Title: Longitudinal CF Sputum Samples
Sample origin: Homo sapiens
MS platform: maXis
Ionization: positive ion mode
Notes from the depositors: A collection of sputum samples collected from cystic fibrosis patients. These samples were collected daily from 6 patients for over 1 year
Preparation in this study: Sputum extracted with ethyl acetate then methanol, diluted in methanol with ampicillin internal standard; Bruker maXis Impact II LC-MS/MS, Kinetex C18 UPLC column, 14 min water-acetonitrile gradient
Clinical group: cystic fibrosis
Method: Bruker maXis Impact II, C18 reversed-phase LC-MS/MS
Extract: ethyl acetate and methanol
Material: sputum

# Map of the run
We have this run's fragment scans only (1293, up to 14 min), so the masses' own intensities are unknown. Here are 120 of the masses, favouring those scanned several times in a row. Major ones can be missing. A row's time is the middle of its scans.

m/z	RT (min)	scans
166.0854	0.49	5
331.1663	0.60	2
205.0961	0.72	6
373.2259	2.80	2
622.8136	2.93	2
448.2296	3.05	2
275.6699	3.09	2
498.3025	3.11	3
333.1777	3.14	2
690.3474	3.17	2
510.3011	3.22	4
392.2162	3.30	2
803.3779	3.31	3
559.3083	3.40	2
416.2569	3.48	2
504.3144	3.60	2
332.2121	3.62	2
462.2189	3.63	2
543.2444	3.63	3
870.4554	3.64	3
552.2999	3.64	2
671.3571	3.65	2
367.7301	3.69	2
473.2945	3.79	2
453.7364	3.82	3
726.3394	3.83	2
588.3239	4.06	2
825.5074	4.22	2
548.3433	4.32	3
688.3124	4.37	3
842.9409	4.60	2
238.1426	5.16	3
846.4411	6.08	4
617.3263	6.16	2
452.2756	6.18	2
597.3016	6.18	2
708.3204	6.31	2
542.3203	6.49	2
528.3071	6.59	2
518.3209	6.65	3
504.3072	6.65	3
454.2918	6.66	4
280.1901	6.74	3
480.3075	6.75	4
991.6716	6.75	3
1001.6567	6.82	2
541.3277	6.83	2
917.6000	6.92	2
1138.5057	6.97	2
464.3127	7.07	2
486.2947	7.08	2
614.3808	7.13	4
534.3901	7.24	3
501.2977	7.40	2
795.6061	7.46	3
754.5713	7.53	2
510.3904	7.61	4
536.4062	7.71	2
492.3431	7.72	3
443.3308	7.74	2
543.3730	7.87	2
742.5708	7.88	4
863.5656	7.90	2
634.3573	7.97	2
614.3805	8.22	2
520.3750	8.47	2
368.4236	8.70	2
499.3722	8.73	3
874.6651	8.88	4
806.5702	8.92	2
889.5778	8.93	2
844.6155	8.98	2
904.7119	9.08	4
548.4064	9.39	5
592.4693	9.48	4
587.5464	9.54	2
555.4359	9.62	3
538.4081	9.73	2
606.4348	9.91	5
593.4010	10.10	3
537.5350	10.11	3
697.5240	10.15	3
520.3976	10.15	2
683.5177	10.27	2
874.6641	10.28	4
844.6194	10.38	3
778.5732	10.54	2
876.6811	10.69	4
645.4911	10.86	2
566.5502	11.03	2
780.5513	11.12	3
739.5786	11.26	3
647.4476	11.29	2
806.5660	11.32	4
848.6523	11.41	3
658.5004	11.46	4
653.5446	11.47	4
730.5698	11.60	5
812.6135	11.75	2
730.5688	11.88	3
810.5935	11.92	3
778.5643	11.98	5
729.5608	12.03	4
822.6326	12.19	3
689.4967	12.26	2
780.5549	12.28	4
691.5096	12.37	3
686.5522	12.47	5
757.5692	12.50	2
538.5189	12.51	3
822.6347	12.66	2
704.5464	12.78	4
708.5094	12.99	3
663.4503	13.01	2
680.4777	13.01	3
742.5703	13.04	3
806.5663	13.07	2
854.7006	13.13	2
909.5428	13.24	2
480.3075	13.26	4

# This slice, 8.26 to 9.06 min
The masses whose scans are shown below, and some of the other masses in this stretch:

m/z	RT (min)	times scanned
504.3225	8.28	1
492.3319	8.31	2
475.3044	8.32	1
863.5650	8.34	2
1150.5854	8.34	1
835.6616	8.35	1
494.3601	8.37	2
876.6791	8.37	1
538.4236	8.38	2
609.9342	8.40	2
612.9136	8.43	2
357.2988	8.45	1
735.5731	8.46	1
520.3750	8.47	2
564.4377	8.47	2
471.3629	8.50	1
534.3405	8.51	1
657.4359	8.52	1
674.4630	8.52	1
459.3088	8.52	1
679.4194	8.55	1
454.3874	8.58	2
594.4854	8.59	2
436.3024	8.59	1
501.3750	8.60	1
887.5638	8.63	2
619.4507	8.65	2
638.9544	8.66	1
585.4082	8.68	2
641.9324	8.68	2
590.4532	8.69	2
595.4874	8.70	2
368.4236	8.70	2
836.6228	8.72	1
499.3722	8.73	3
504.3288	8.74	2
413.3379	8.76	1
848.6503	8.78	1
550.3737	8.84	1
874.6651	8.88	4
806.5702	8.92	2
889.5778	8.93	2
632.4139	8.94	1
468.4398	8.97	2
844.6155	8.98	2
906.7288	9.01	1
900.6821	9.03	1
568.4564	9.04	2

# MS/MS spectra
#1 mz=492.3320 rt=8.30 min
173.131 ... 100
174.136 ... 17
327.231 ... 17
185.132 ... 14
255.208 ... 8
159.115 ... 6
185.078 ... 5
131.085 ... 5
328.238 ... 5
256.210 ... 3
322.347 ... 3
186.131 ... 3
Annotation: Ion C28H46NO6+, likely [M+NH4]+ of C28H42O6; structure open.
Chance of each structure for C28H42O6 [M+NH4]+: CC(=O)OCCOCCOCCOC(=O)C1(C)CCCC2(C)c3ccc(C(C)C)cc3CCC12 (in silico) (16%); COC(=O)CCOCCOCCOC(=O)C1(C)CCCC2(C)c3ccc(C(C)C)cc3CCC12 (in silico) (3%); something else (81%)

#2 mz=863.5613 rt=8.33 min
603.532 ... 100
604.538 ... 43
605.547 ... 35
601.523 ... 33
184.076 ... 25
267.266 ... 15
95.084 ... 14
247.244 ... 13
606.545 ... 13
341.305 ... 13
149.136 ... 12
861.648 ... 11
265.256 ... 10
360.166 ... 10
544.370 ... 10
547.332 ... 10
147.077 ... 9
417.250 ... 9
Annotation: Ion C45H84O13P+, likely [M+H]+ of C45H83O13P; structure open. Class: Glycerophospholipids.

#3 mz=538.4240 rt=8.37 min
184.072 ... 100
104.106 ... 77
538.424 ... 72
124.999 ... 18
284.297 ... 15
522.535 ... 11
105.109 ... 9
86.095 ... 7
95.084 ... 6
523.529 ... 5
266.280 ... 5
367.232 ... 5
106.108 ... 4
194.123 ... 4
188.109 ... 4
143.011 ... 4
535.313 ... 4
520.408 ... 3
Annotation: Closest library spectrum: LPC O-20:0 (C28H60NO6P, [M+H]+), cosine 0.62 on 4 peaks; too weak to name it. Formula: undetermined. By mass alone: 104.106 C5H14NO+, 86.095 C5H12N+. Often a marker: 104.106 (choline); isomers are possible.

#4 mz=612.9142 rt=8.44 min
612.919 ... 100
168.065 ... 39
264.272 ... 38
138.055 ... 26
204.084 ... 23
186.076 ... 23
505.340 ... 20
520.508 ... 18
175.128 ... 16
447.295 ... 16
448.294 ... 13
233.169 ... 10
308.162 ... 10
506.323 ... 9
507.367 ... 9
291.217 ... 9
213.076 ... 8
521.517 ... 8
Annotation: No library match. Formula: undetermined. By mass alone: 168.065 C8H10NO3+, 138.055 C7H8NO2+.

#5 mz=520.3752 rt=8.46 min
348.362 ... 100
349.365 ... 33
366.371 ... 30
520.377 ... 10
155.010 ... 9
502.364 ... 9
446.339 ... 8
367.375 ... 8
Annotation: Assigned product ions: 502.364 C27H53NO5P+, 446.339 C24H49NO4P+, 366.371 C24H48NO+, 348.362 C24H46N+, 155.010 C3H8O5P+. Likely the lipid LPE O-22:2 (C27H54NO6P, [M+H]+).

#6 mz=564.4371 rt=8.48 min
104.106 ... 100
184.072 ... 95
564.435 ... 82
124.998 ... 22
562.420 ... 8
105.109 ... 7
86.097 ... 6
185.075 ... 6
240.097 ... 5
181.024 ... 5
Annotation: Fragments: 124.998 C2H6O4P+, 104.106 C5H14NO+. Tentatively the lipid LPC O-22:1 (C30H62NO6P, [M+H]+).

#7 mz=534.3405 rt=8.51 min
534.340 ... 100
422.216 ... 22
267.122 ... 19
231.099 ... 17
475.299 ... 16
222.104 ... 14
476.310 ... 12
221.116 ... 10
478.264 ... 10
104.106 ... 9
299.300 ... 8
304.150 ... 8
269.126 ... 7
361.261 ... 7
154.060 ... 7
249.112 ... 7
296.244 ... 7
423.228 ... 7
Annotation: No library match. Formula: undetermined. By mass alone: 104.106 C5H14NO+. Often a marker: 104.106 (choline); isomers are possible.

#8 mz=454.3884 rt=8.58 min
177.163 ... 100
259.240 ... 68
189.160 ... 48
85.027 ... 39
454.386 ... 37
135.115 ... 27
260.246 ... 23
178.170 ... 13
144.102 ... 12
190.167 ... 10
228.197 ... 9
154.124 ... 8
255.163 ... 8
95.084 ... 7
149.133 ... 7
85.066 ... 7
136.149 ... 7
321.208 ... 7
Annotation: Tentative composition C27H52NO4+.

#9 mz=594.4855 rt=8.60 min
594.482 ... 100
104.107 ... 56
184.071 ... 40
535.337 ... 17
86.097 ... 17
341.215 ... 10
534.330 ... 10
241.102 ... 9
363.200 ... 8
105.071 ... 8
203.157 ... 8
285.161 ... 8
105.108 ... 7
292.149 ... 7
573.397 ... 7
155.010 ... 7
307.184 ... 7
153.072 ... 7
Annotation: Tentatively the lipid LPC O-24:0 (C32H68NO6P, [M+H]+).

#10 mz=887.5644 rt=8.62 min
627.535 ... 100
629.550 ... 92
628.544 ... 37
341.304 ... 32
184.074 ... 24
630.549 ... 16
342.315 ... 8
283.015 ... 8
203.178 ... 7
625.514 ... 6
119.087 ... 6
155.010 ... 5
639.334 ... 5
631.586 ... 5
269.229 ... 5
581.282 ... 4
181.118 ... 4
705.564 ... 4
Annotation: Peaks explained: 629.550 C41H73O4+, 341.304 C21H41O3+. Tentative composition C47H84O13P+.

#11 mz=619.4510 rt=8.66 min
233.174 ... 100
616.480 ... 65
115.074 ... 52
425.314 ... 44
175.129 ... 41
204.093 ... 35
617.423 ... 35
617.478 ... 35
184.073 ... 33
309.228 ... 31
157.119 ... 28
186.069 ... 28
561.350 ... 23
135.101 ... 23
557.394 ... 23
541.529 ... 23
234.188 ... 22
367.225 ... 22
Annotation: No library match. Formula: undetermined. By mass alone: 135.101 C6H15O3+.

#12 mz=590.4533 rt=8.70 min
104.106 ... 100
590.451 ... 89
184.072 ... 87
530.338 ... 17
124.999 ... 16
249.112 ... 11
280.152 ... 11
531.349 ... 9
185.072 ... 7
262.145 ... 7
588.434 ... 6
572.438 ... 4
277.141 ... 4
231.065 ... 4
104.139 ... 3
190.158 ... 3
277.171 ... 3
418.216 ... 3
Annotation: Ion C32H65NO6P+, likely [M+H]+ of C32H64NO6P; structure open.

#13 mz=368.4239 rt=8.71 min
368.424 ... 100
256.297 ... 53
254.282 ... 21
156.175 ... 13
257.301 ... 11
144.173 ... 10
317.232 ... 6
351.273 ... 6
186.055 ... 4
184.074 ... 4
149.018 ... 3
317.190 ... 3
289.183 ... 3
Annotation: Tentatively methyltrioctylammonium, CCCCCCCC[N+](C)(CCCCCCCC)CCCCCCCC (C25H54N, [M]+). This scan alone may not settle the call.
Chance of each structure for C25H54N [M]+: methyltrioctylammonium, CCCCCCCC[N+](C)(CCCCCCCC)CCCCCCCC (53%); something else (47%)

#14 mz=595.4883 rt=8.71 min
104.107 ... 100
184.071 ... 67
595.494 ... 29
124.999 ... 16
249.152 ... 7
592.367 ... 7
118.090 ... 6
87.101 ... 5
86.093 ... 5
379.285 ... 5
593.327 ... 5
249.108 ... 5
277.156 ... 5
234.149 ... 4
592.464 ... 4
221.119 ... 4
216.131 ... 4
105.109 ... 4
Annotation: Ion C32H69NO6P+, likely [M+H]+ of C32H68NO6P; structure open. What was isolated is the M+1 isotope of that ion.

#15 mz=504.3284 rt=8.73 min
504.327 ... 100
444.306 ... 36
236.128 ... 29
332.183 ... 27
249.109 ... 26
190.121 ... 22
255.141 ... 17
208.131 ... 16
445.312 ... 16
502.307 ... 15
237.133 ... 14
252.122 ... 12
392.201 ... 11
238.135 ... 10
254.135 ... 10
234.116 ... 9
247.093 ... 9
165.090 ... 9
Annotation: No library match. Formula: undetermined. Precursor loses C2H4O2 to 444.306.

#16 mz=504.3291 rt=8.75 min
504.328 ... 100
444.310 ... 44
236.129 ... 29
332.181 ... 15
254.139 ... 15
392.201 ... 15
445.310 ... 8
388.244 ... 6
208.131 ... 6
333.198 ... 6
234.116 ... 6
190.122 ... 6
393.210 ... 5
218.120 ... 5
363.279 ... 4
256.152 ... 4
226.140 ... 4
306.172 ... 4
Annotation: Tentative composition C27H47NNaO6+.

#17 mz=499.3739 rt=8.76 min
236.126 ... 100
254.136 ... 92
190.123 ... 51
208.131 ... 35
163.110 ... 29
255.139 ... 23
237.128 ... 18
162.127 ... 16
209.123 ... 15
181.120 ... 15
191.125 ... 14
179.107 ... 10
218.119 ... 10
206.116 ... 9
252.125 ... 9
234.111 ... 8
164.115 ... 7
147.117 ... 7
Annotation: Tentative composition C27H51N2O6+.

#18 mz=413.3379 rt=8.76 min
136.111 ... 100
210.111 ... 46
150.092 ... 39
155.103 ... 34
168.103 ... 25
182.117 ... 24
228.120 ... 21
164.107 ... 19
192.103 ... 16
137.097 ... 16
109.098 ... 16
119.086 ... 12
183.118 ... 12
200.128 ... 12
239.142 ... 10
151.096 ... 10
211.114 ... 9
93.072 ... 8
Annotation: Tentative composition C23H45N2O4+. This scan alone may not settle the call.

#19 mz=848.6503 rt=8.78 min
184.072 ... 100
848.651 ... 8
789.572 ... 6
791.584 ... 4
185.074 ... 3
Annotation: Tentatively the lipid PC O-42:6 (C50H90NO7P, [M+H]+). This scan alone may not settle the call.

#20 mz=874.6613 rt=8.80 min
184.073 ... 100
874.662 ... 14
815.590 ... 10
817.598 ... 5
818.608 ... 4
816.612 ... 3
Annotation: Ion C52H93NO7P+, likely [M+H]+ of C52H92NO7P; structure open. This scan alone may not settle the call.

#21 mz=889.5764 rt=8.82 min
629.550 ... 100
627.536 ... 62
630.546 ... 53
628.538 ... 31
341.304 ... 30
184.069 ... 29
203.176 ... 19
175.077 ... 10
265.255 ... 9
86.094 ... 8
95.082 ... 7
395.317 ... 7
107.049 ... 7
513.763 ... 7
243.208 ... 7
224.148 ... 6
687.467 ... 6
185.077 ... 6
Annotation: Tentative composition C47H86O13P+. This scan alone may not settle the call.

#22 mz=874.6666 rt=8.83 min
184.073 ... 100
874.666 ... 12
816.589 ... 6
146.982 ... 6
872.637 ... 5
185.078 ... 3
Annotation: Ion C52H93NO7P+, likely [M+H]+ of C52H92NO7P; structure open. This scan alone may not settle the call.

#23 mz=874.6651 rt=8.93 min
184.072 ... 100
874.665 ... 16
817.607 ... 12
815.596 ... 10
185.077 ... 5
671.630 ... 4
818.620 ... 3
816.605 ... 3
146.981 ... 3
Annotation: Tentatively the lipid PC O-44:7 (C52H92NO7P, [M+H]+). This scan alone may not settle the call.

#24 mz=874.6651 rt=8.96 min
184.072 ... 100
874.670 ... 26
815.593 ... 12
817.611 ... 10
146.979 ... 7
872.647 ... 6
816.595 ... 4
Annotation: Tentatively the lipid PC O-44:7 (C52H92NO7P, [M+H]+). This scan alone may not settle the call.

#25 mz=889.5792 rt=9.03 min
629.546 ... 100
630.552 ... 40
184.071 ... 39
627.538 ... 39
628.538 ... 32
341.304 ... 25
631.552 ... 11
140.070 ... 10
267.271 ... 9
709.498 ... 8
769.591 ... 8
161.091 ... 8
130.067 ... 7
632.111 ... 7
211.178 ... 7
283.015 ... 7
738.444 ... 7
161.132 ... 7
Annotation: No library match. Formula: undetermined. By mass alone: 161.132 C12H17+, 161.091 C6H13N2O3+, 140.070 C7H10NO2+.

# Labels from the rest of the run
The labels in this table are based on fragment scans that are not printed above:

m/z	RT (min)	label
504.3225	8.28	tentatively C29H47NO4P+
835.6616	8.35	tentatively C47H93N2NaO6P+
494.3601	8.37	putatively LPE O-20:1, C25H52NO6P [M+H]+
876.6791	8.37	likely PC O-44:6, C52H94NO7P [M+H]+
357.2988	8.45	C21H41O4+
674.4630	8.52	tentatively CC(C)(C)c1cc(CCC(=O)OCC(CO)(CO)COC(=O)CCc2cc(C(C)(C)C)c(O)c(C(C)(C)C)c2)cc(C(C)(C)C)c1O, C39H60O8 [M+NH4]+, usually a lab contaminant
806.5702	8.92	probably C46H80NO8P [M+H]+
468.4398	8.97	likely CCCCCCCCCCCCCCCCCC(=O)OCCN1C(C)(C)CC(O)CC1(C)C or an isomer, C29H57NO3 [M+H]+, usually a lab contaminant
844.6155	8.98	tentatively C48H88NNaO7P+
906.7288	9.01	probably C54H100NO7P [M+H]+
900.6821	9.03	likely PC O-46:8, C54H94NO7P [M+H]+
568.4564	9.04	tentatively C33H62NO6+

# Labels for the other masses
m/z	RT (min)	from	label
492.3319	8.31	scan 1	probably C28H42O6 [M+NH4]+
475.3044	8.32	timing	probably [M+H]+ of the molecule that gives 492.3319 (C28H42O6)
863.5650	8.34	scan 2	probably C45H83O13P [M+H]+
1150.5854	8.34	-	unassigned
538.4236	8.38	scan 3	unassigned
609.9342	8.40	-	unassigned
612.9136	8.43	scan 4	unassigned
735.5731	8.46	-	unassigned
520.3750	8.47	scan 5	likely LPE O-22:2, C27H54NO6P [M+H]+
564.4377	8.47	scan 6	tentatively LPC O-22:1, C30H62NO6P [M+H]+
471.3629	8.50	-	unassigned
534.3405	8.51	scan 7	unassigned
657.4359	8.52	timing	probably [M+H]+ of the molecule that gives 674.4630 (C39H60O8), usually a lab contaminant
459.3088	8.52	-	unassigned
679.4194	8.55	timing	probably [M+Na]+ of the molecule that gives 674.4630 (C39H60O8), usually a lab contaminant
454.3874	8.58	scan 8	tentatively C27H52NO4+
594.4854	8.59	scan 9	tentatively LPC O-24:0, C32H68NO6P [M+H]+
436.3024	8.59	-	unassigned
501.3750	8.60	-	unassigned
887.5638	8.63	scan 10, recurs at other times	tentatively C47H84O13P+ (perhaps background, or a peak's tail)
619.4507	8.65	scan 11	unassigned
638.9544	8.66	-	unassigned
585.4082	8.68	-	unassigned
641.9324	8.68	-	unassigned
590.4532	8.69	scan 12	probably C32H64NO6P [M+H]+
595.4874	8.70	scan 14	perhaps an isotope peak of C32H69NO6P+
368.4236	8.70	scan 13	tentatively methyltrioctylammonium, C25H54N [M]+, usually a lab contaminant
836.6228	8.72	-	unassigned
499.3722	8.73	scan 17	tentatively C27H51N2O6+
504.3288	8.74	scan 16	tentatively C27H47NNaO6+
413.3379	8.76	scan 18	tentatively C23H45N2O4+
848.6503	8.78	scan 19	tentatively PC O-42:6, C50H90NO7P [M+H]+
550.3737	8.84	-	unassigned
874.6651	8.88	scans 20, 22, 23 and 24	tentatively PC O-44:7, C52H92NO7P [M+H]+
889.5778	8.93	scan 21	tentatively C47H86O13P+
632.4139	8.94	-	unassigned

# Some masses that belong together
- At 8.31 min, 2 masses probably come from one molecule, C28H42O6: 492.3319 [M+NH4]+ and 475.3044 [M+H]+.
- At 8.52 min, 3 masses probably come from one molecule, tentatively CC(C)(C)c1cc(CCC(=O)OCC(CO)(CO)COC(=O)CCc2cc(C(C)(C)C)c(O)c(C(C)(C)C)c2)cc(C(C)(C)C)c1O (C39H60O8), usually a lab contaminant: 674.4630 [M+NH4]+, 657.4359 [M+H]+ and 679.4194 [M+Na]+.